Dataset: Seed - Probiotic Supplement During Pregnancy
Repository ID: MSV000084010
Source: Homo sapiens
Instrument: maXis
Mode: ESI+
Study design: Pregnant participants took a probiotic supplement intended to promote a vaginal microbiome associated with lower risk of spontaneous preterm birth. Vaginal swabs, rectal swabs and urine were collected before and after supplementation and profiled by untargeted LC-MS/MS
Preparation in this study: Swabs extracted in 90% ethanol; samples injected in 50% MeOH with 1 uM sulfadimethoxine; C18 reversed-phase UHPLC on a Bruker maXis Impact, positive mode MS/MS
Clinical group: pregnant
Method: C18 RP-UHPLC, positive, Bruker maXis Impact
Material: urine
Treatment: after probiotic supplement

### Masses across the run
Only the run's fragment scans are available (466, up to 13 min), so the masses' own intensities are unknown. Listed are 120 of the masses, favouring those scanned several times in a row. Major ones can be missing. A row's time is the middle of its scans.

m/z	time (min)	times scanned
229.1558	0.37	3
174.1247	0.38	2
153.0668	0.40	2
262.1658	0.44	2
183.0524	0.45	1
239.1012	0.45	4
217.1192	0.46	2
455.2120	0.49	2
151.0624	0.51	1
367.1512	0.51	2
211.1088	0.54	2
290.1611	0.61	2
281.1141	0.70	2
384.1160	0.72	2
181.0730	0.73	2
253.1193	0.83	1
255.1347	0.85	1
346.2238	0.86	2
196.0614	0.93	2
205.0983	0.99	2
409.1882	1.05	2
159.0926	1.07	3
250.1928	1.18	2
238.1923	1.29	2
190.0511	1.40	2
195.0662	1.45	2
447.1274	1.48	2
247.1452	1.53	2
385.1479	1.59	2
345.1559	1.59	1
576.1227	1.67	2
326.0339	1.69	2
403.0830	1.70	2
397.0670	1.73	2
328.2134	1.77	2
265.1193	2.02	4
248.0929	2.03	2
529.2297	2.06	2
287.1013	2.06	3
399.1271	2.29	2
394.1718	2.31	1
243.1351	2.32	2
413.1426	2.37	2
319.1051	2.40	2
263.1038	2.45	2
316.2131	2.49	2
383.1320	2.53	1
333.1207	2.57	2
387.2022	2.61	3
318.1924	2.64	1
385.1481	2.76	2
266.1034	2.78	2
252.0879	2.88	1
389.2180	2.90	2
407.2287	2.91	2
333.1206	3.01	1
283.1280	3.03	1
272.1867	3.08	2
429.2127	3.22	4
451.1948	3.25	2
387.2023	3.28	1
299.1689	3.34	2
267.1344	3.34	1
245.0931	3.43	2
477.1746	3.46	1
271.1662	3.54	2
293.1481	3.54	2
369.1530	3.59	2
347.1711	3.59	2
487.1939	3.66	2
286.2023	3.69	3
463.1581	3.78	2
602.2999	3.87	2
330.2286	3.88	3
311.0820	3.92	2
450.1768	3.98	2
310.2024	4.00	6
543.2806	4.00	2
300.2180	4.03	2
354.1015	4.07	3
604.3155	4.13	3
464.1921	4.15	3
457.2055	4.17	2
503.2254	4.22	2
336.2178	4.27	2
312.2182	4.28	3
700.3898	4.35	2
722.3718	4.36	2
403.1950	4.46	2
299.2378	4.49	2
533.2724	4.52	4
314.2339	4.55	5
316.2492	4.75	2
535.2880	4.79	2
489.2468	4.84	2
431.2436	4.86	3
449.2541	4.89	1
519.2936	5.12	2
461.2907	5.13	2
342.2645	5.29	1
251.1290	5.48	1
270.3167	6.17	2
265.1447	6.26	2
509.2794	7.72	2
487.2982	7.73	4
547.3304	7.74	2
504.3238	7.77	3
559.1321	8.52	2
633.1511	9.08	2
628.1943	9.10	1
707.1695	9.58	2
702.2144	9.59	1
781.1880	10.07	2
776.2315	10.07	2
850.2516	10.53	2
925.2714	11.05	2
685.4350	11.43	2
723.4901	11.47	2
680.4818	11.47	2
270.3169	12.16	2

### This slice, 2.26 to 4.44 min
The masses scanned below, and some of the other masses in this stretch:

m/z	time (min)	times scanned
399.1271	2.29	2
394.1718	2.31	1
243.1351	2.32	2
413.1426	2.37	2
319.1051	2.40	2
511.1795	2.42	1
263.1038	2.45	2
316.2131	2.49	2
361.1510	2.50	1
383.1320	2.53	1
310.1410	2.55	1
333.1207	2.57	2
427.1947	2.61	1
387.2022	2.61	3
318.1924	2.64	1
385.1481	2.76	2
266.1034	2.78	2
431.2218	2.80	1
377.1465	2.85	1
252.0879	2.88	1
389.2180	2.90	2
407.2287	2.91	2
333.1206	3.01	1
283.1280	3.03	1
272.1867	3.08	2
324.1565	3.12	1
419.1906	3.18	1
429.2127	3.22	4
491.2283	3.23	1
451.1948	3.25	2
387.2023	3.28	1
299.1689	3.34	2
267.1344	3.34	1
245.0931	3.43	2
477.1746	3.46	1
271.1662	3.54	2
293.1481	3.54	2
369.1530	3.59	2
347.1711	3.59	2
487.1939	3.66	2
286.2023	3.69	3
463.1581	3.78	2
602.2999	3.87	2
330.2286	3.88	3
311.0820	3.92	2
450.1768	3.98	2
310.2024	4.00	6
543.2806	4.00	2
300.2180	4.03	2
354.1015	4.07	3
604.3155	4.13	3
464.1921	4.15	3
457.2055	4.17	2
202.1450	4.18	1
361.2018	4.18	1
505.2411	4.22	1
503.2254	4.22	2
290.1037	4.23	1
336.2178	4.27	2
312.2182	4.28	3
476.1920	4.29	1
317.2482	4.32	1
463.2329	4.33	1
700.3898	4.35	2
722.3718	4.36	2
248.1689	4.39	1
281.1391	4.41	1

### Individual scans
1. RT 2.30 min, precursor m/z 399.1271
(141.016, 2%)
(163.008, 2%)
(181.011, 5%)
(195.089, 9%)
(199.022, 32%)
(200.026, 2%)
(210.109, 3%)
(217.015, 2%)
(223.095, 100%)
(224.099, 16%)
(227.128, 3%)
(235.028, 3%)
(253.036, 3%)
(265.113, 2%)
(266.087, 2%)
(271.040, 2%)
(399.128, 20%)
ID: Ion C16H24NaO10+, likely [M+Na]+ of C16H24O10; structure open.
Assigned peaks:
  195.089 C7H15O6+
  199.022 C6H8NaO6+
  223.095 C10H16NaO4+ (C6H8O6 lost)
  399.128 C16H24NaO10+ (precursor)

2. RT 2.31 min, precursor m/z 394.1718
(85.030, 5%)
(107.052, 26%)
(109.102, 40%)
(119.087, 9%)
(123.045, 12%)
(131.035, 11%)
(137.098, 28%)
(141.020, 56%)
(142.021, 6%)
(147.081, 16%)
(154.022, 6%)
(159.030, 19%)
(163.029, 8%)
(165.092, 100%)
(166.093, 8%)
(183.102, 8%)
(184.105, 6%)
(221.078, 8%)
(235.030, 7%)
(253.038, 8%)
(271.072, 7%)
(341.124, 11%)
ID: Appears at about the same time as scan 1, and the two masses fit one molecule, C16H24O10, as [M+Na]+ there and [M+NH4]+ here. That would make the ion C16H28NO10+.
Assigned peaks:
  109.102 C8H13+
  119.087 C9H11+
  123.045 C7H7O2+
  131.035 C5H7O4+
  137.098 C9H13O+
  141.020 C6H5O4+
  147.081 C10H11O+
  159.030 C6H7O5+
  165.092 C10H13O2+
  183.102 C10H15O3+
  341.124 C16H21O8+ (2 H2O + NH3 lost)

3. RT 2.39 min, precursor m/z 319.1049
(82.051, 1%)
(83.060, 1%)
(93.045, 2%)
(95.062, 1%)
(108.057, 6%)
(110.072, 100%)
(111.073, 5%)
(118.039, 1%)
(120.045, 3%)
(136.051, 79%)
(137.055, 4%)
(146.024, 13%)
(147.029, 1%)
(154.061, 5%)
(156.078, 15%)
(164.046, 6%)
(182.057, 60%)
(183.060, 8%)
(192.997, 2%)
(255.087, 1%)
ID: Candidate ion formulas, none certain: C14H15N4O5+, score 0.32.

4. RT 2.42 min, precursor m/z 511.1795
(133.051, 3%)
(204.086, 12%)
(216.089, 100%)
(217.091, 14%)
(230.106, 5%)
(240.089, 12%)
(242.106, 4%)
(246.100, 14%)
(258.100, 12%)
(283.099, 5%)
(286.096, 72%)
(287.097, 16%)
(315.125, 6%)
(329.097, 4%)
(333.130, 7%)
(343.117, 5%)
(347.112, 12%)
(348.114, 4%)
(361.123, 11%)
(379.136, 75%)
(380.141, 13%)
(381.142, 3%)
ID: Tentatively COC(=O)NC(C(=O)O)C(O)Cc1c(C)nc2n(C)c3c(ncn3C3OC(CO)C(O)C3O)c(=O)n12 or a related isomer (C20H26N6O10, [M+H]+). Likely class: Purine nucleosides.
Assigned peaks:
  230.106 C11H12N5O+
  242.106 C12H12N5O+
  329.097 C8H17N4O10+ (C12H10N2 lost)
  333.130 C13H21N2O8+ (C7H6N4O2 lost)
  361.123 C12H19N5O8+•
Candidates for C20H26N6O10 [M+H]+, with the chance of each:
  COC(=O)NC(C(=O)O)C(O)Cc1c(C)nc2n(C)c3c(ncn3C3OC(CO)C(O)C3O)c(=O)n12 0.40
  other 0.60

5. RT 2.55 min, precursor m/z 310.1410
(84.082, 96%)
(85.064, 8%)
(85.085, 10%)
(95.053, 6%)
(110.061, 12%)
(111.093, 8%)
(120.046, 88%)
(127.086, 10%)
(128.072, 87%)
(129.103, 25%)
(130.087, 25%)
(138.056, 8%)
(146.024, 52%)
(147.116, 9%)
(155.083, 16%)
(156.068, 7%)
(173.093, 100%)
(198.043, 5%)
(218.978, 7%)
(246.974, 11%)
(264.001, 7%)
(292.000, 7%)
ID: Ion C14H20N3O5+, likely [M+H]+ of C14H19N3O5; structure open.
Assigned peaks:
  84.082 C5H10N+
  85.064 C5H9O+
  110.061 C6H8NO+
  111.093 C6H11N2+ (C8H9NO5 lost)
  120.046 C7H6NO+ (C7H14N2O4 lost)
  128.072 C6H10NO2+ (C8H10N2O3 lost)
  129.103 C6H13N2O+ (C8H7NO4 lost)
  130.087 C6H12NO2+ (C8H8N2O3 lost)
  138.056 C7H8NO2+ (C7H12N2O3 lost)
  155.083 C7H11N2O2+ (C7H9NO3 lost)
  173.093 C7H13N2O3+ (C7H7NO2 lost)

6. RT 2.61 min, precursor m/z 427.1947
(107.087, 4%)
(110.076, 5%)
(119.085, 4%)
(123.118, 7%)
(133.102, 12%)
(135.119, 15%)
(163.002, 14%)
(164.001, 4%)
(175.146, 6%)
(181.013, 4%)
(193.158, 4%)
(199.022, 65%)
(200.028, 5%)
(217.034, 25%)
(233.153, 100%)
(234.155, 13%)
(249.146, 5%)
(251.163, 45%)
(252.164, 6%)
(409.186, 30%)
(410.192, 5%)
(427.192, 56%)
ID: Precursor loses H2O to 409.186, C6H8O6 to 251.163. Fragments with one fitting formula: 133.102 C10H13+, 123.118 C9H15+.

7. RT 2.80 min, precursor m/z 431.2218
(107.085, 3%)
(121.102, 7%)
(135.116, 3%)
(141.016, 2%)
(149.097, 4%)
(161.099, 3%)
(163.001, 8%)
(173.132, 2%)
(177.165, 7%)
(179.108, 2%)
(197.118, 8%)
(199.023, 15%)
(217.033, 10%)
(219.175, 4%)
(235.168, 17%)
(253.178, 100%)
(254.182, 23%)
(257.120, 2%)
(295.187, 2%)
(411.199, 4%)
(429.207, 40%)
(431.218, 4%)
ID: Fragments with one fitting formula: 121.102 C9H13+.

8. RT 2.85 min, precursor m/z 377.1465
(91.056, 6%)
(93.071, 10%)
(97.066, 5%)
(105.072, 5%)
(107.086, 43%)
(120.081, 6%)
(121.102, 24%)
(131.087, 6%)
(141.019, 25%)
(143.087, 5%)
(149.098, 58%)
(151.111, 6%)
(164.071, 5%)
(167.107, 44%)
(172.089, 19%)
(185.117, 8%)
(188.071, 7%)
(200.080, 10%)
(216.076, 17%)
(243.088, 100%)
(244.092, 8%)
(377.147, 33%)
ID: [M+H]+ of C17H20N4O6; probably Riboflavin, Cc1cc2nc3c(=O)[nH]c(=O)nc-3n(CC(O)C(O)C(O)CO)c2cc1C or a near isomer. Another ion of the same compound would help confirm this.
Assigned peaks:
  91.056 C7H7+
  93.071 C7H9+
  97.066 C6H9O+
  105.072 C8H9+
  107.086 C8H11+
  120.081 C8H10N+
  121.102 C9H13+
  131.087 C10H11+
  141.019 C6H5O4+
  143.087 C11H11+
  149.098 C10H13O+
  164.071 C9H10NO2+
  167.107 C10H15O2+
  172.089 C10H10N3+
  200.080 C8H12N2O4+•
  216.076 C8H12N2O5+•
  243.088 C11H15O6+ (C6H6N4 lost)
  377.147 C17H21N4O6+ (precursor)

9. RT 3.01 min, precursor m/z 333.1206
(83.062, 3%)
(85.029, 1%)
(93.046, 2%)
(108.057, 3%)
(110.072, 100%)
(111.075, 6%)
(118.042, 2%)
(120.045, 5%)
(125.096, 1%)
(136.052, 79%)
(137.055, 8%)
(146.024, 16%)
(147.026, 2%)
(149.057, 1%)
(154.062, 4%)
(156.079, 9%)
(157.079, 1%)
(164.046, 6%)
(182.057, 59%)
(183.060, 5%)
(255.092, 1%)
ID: Candidate ion formulas, none certain: C15H17N4O5+, score 0.33.

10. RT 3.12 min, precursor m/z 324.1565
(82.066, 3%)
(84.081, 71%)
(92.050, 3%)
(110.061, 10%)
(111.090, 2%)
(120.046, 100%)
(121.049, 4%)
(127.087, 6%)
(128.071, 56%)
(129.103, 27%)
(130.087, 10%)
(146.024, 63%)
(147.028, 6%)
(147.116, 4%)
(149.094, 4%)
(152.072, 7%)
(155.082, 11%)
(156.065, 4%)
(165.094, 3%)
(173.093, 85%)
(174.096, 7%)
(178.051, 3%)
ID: Ion C15H22N3O5+, likely [M+H]+ of C15H21N3O5; structure open. Likely class: Benzene and substituted derivatives.
Assigned peaks:
  84.081 C5H10N+
  110.061 C6H8NO+
  120.046 C7H6NO+
  127.087 C6H11N2O+ (C9H11NO4 lost)
  128.071 C6H10NO2+ (C9H12N2O3 lost)
  129.103 C6H13N2O+ (C9H9NO4 lost)
  130.087 C6H12NO2+ (C9H10N2O3 lost)
  152.072 C8H10NO2+ (C7H12N2O3 lost)
  155.082 C7H11N2O2+ (C8H11NO3 lost)
  173.093 C7H13N2O3+ (C8H9NO2 lost)
Candidates for C15H21N3O5 [M+H]+, with the chance of each:
  COC(=O)c1ccccc1NC(=O)NC(CCCCN)C(=O)O (in silico) 0.14
  other 0.86

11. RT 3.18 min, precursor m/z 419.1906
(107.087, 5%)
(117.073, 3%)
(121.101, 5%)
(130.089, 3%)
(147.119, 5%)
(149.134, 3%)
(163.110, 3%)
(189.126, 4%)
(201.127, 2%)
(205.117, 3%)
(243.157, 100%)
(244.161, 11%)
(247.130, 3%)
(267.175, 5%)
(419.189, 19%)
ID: Best ion formula, uncertain: C17H32NaO10+.
Assigned peaks:
  107.087 C8H11+
  121.101 C9H13+
  147.119 C11H15+
  243.157 C11H24NaO4+ (C6H8O6 lost)
  419.189 C17H32NaO10+ (precursor)

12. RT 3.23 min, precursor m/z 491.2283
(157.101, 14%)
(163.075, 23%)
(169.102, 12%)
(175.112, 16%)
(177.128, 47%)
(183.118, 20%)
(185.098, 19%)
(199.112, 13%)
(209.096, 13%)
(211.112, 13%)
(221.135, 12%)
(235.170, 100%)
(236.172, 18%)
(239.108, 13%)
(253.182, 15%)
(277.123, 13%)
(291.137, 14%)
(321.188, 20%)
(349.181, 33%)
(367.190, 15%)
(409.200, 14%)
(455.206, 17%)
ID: Best ion formula, uncertain: C26H35O9+.
Assigned peaks:
  169.102 C13H13+
  175.112 C12H15O+
  177.128 C12H17O+
  183.118 C14H15+
  185.098 C13H13O+
  209.096 C15H13O+
  211.112 C15H15O+
  235.170 C15H23O2+
  239.108 C16H15O2+
  253.182 C15H25O3+
  321.188 C22H25O2+ (C4H10O7 lost)
  349.181 C23H25O3+

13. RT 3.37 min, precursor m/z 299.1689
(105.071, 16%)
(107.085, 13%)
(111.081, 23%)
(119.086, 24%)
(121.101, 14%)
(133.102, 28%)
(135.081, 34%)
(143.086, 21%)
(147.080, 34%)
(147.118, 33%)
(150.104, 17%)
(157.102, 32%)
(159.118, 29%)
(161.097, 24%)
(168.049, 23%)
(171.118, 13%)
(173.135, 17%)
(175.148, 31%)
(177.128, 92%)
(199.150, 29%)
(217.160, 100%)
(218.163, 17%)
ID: Ion C16H27O3S+, likely [M+H]+ of C16H26O3S; structure open.
Assigned peaks:
  105.071 C8H9+ (C8H18O3S lost)
  111.081 C7H11O+ (C9H16O2S lost)
  119.086 C9H11+ (C7H16O3S lost)
  121.101 C9H13+ (C7H14O3S lost)
  133.102 C10H13+ (C6H14O3S lost)
  135.081 C9H11O+ (C7H16O2S lost)
  143.086 C11H11+
  147.080 C10H11O+
  147.118 C11H15+ (C5H12O3S lost)
  150.104 C10H14O+•
  157.102 C12H13+
  159.118 C12H15+
  161.097 C11H13O+
  171.118 C13H15+
  173.135 C13H17+
  177.128 C12H17O+ (C4H10O2S lost)
  199.150 C15H19+
  217.160 C15H21O+

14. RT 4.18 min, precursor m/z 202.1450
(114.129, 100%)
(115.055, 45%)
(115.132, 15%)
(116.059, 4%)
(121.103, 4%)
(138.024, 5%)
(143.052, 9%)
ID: Likely N-Acetylaminooctanoic acid, CCCCCCC(NC(C)=O)C(=O)O (C10H19NO3, [M+H]+). Likely class: Carboxylic acids and derivatives.
Assigned peaks:
  114.129 C7H16N+ (C3H4O3 lost)
  121.103 C9H13+
Candidates for C10H19NO3 [M+H]+, with the chance of each:
  N-Acetylaminooctanoic acid, CCCCCCC(NC(C)=O)C(=O)O 0.72
  other 0.28

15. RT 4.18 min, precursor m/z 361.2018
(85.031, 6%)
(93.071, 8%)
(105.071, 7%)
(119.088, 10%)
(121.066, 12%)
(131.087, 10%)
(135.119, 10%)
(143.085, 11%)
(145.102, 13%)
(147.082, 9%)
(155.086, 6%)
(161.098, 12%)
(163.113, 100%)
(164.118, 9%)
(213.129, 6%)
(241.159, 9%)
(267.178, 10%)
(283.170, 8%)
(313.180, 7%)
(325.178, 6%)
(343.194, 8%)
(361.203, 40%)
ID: [M+H]+ of C21H28O5. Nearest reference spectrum Cortisone, CC12CCC(=O)C=C1CCC1C2C(=O)CC2(C)C1CCC2(O)C(=O)CO; the fit is partial, so an isomer is as likely. Class: Lipids and lipid-like molecules > Steroids and steroid derivatives.
Assigned peaks:
  93.071 C7H9+
  105.071 C8H9+
  121.066 C8H9O+
  143.085 C11H11+
  145.102 C11H13+
  147.082 C10H11O+
  163.113 C11H15O+ (C10H14O4 lost)
  241.159 C17H21O+ (C4H8O4 lost)
  267.178 C19H23O+ (C2H6O4 lost)
  283.170 C19H23O2+ (C2H6O3 lost)
  343.194 C21H27O4+ (H2O lost)
  361.203 C21H29O5+ (precursor)

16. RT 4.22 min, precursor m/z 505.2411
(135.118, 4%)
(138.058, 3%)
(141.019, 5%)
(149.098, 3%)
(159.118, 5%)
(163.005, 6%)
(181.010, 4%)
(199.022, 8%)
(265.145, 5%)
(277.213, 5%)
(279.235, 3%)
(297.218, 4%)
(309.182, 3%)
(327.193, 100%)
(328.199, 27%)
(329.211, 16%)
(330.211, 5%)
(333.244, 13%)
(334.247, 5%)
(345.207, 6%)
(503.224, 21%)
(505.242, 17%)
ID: Candidate ion formulas, none certain: C22H37N2O11+, score 0.21. Precursor loses C6H8O6 to 329.211.

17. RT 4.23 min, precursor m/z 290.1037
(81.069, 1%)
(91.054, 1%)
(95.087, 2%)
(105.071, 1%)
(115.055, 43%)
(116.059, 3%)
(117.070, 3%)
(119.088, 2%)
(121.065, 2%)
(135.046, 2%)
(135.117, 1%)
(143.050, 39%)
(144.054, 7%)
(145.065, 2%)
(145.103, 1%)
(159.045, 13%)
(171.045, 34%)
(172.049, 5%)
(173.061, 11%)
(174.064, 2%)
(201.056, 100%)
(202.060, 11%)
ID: The ion is C15H16NO5+. Likely class: Carboxylic acids and derivatives.
Assigned peaks:
  115.055 C9H7+ (C6H9NO5 lost)
  143.050 C10H7O+ (C5H9NO4 lost)
  159.045 C10H7O2+ (C5H9NO3 lost)
  171.045 C11H7O2+ (C4H9NO3 lost)
  173.061 C11H9O2+ (C4H7NO3 lost)
  201.056 C12H9O3+ (C3H7NO2 lost)

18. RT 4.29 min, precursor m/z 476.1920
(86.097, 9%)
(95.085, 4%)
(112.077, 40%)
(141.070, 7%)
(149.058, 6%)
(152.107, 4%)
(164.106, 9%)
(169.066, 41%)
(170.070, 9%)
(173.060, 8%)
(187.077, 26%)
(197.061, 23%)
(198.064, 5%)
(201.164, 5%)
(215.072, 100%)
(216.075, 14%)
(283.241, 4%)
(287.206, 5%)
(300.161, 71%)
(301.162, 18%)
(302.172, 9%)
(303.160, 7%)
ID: Ion C24H30NO9+, likely [M+H]+ of C24H29NO9; structure open.
Assigned peaks:
  86.097 C5H12N+
  95.085 C7H11+
  112.077 C6H10NO+
  141.070 C11H9+
  152.107 C9H14NO+
  169.066 C12H9O+
  173.060 C11H9O2+
  187.077 C12H11O2+
  197.061 C13H9O2+
  201.164 C15H21+
  215.072 C13H11O3+
  300.161 C18H22NO3+ (C6H8O6 lost)
  303.160 C18H23O4+ (C6H7NO5 lost)

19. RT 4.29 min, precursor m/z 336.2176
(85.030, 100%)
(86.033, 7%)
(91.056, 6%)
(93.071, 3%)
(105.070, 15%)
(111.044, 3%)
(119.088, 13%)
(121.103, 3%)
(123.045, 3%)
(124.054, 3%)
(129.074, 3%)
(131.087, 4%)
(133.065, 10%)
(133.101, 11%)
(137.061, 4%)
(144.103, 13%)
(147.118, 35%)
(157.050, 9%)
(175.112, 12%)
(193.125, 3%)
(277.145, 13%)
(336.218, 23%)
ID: Tentatively the lipid CAR 12:4 (C19H29NO4, [M+H]+).
Assigned peaks:
  85.030 C4H5O2+
  105.070 C8H9+
  133.065 C9H9O+
  144.103 C7H14NO2+ (C12H16O2 lost)
  147.118 C11H15+ (C8H15NO4 lost)
  157.050 C7H9O4+ (C12H21N lost)
  175.112 C12H15O+ (C7H15NO3 lost)
  277.145 C16H21O4+ (C3H9N lost)
  336.218 C19H30NO4+ (precursor)

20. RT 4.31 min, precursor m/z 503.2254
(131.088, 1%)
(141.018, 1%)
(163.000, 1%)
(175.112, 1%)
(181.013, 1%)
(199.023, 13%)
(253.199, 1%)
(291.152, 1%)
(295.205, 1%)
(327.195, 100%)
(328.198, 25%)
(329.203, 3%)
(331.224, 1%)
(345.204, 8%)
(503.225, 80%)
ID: Ion C25H36NaO9+, likely [M+Na]+ of C25H36O9; structure open.
Assigned peaks:
  199.023 C6H8NaO6+
  327.195 C19H28NaO3+ (C6H8O6 lost)
  503.225 C25H36NaO9+ (precursor)
Candidates for C25H36O9 [M+Na]+, with the chance of each:
  11-Oxo-androsterone glucuronide, CC12CC(=O)C3C(CCC4CC(OC5OC(C(=O)O)C(O)C(O)C5O)CCC43C)C1CCC2=O 0.22
  other 0.78

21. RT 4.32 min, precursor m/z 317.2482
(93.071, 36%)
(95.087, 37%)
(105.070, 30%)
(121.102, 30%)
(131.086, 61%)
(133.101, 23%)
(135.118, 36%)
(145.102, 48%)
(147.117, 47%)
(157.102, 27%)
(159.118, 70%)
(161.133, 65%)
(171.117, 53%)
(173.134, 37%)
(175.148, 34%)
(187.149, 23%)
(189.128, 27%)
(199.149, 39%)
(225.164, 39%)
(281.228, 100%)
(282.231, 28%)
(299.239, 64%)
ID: Formula C21H32O2, ion [M+H]+. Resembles pregnenolone (CC12CCC(O)CC1=CCC1C2CCC2(C)C(C(C)=O)CCC12) but not peak for peak; possibly an isomer. Compound class: Lipids and lipid-like molecules > Steroids and steroid derivatives.
Assigned peaks:
  93.071 C7H9+
  95.087 C7H11+
  105.070 C8H9+
  121.102 C9H13+ (C12H20O2 lost)
  131.086 C10H11+ (C11H22O2 lost)
  133.101 C10H13+ (C11H20O2 lost)
  135.118 C10H15+ (C11H18O2 lost)
  145.102 C11H13+ (C10H20O2 lost)
  147.117 C11H15+ (C10H18O2 lost)
  157.102 C12H13+ (C9H20O2 lost)
  159.118 C12H15+ (C9H18O2 lost)
  161.133 C12H17+ (C9H16O2 lost)
  171.117 C13H15+ (C8H18O2 lost)
  173.134 C13H17+ (C8H16O2 lost)
  187.149 C14H19+ (C7H14O2 lost)
  199.149 C15H19+ (C6H14O2 lost)
  281.228 C21H29+ (2 H2O lost)
  299.239 C21H31O+ (H2O lost)

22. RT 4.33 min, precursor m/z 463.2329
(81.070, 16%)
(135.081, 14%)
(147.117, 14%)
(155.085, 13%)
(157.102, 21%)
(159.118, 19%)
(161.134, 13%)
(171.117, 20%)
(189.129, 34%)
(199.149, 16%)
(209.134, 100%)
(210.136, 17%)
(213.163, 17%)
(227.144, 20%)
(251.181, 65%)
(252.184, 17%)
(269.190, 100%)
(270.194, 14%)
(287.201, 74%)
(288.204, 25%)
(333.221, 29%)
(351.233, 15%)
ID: Precursor loses C6H8O6 to 287.201. Fragments with one fitting formula: 171.117 C13H15+, 161.134 C12H17+, 159.118 C12H15+, 157.102 C12H13+, 81.070 C6H9+.

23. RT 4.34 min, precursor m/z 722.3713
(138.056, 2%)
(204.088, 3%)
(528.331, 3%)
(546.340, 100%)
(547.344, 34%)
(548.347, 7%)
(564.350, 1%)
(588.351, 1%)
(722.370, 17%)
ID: Ion C35H57NNaO13+, likely [M+Na]+ of C35H57NO13; structure open. Another ion of the same compound would help confirm this.

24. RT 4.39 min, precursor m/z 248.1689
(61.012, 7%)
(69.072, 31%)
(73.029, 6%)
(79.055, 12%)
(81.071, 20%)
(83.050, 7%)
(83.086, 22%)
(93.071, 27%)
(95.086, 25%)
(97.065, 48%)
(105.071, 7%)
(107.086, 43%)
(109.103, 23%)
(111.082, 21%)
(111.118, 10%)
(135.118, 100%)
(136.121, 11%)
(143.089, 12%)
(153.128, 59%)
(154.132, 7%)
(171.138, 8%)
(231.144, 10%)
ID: Best ion formula, uncertain: C12H26NO2S+. Another ion of the same compound would help confirm this.
Assigned peaks:
  73.029 C3H5O2+ (C9H21NS lost)
  79.055 C6H7+
  81.071 C6H9+
  83.050 C5H7O+
  83.086 C6H11+ (C6H15NO2S lost)
  93.071 C7H9+
  95.086 C7H11+
  97.065 C6H9O+
  105.071 C8H9+
  107.086 C8H11+
  109.103 C8H13+
  111.082 C7H11O+
  111.118 C8H15+ (C4H11NO2S lost)
  135.118 C10H15+
  143.089 C8H15S+ (C4H11NO2 lost)
  153.128 C10H17O+
  171.138 C10H19O2+ (C2H7NS lost)
  231.144 C12H23O2S+ (NH3 lost)

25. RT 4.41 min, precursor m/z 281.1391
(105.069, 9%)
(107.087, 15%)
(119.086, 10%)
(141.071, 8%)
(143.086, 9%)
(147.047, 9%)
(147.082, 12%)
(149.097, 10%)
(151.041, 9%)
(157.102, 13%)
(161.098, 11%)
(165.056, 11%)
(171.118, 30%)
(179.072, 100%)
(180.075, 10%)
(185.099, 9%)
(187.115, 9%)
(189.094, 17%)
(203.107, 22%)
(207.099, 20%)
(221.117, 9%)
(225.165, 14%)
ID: Ion C15H21O5+, likely [M+H]+ of C15H20O5; structure open.
Assigned peaks:
  107.087 C8H11+ (C7H10O5 lost)
  119.086 C9H11+ (C6H10O5 lost)
  141.071 C11H9+
  143.086 C11H11+ (C4H10O5 lost)
  147.082 C10H11O+ (C5H10O4 lost)
  149.097 C10H13O+ (C5H8O4 lost)
  151.041 C8H7O3+ (C7H14O2 lost)
  157.102 C12H13+ (C3H8O5 lost)
  161.098 C11H13O+ (C4H8O4 lost)
  165.056 C9H9O3+ (C6H12O2 lost)
  171.118 C13H15+ (C2H6O5 lost)
  179.072 C10H11O3+ (C5H10O2 lost)
  203.107 C13H15O2+ (C2H6O3 lost)

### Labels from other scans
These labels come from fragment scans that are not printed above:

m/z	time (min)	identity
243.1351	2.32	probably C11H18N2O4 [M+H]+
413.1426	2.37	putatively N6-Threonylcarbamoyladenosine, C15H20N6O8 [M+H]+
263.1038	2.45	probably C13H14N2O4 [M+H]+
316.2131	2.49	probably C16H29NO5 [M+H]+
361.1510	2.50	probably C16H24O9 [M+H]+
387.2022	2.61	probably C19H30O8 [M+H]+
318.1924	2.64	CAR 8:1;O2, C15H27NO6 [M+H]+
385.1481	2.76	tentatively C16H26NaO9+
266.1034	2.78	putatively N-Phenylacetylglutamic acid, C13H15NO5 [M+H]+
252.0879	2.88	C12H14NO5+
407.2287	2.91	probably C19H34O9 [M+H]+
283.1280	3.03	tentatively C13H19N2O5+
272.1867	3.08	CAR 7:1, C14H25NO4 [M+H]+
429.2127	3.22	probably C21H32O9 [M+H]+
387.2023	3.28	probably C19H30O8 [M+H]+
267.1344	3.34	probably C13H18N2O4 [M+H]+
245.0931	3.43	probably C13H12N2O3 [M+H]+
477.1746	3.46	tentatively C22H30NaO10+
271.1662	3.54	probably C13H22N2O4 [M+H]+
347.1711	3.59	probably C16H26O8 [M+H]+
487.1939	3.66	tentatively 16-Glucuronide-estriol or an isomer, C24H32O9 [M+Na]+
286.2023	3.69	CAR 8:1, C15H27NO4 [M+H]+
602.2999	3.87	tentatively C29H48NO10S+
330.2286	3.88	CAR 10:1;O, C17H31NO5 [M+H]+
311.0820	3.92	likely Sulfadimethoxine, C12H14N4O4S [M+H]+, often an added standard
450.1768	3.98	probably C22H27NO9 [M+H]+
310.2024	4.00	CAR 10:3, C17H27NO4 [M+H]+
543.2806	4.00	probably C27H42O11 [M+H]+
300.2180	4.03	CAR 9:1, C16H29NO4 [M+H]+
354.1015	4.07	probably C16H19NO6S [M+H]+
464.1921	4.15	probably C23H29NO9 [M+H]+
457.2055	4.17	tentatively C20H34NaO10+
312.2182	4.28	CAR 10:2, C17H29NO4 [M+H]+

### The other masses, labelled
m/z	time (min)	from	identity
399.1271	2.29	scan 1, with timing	probably [M+Na]+ of the molecule that gives 394.1718 (C16H24O10)
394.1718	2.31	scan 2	probably C16H24O10 [M+NH4]+
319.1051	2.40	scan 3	unknown
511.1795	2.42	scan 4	tentatively COC(=O)NC(C(=O)O)C(O)Cc1c(C)nc2n(C)c3c(ncn3C3OC(CO)C(O)C3O)c(=O)n12 or an isomer, C20H26N6O10 [M+H]+
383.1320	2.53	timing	probably [M+Na]+ of the molecule that gives 361.1510 (C16H24O9)
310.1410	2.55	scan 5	probably C14H19N3O5 [M+H]+
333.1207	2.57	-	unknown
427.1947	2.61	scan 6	unknown
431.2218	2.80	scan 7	unknown
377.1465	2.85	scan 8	likely Riboflavin or an isomer, C17H20N4O6 [M+H]+
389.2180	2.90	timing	probably [M+H-H2O]+ of the molecule that gives 407.2287 (C19H34O9)
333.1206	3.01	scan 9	unknown
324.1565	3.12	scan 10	probably C15H21N3O5 [M+H]+
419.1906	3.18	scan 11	tentatively C17H32NaO10+
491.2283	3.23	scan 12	tentatively C26H35O9+
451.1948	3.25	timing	probably [M+Na]+ of the molecule that gives 429.2127 (C21H32O9)
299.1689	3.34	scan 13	probably C16H26O3S [M+H]+
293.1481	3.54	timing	probably [M+Na]+ of the molecule that gives 271.1662 (C13H22N2O4)
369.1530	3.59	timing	probably [M+Na]+ of the molecule that gives 347.1711 (C16H26O8)
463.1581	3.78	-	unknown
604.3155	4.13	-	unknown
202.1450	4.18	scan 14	likely N-Acetylaminooctanoic acid, C10H19NO3 [M+H]+
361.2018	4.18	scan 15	tentatively Cortisone or an isomer, C21H28O5 [M+H]+
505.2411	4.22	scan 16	unknown
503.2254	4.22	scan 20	probably C25H36O9 [M+Na]+
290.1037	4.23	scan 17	C15H16NO5+
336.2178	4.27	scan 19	tentatively CAR 12:4, C19H29NO4 [M+H]+
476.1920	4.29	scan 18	probably C24H29NO9 [M+H]+
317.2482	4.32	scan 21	tentatively pregnenolone or an isomer, C21H32O2 [M+H]+
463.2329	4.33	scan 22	unknown
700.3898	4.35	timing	probably [M+H]+ of the molecule that gives 722.3718 (C35H57NO13)
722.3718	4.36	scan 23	probably C35H57NO13 [M+Na]+
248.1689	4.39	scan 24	tentatively C12H26NO2S+
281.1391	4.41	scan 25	probably C15H20O5 [M+H]+

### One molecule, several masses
- At 2.31 min, 2 masses probably come from one molecule, C16H24O10: 394.1718 [M+NH4]+ and 399.1271 [M+Na]+.
- At 2.50 min, 2 masses probably come from one molecule, C16H24O9: 361.1510 [M+H]+ and 383.1320 [M+Na]+.
- At 2.91 min, 2 masses probably come from one molecule, C19H34O9: 407.2287 [M+H]+ and 389.2180 [M+H-H2O]+.
- At 3.22 min, 2 masses probably come from one molecule, C21H32O9: 429.2127 [M+H]+ and 451.1948 [M+Na]+.
- At 3.54 min, 2 masses probably come from one molecule, C13H22N2O4: 271.1662 [M+H]+ and 293.1481 [M+Na]+.
- At 3.59 min, 2 masses probably come from one molecule, C16H26O8: 347.1711 [M+H]+ and 369.1530 [M+Na]+.
- At 4.36 min, 2 masses probably come from one molecule, C35H57NO13: 722.3718 [M+Na]+ and 700.3898 [M+H]+.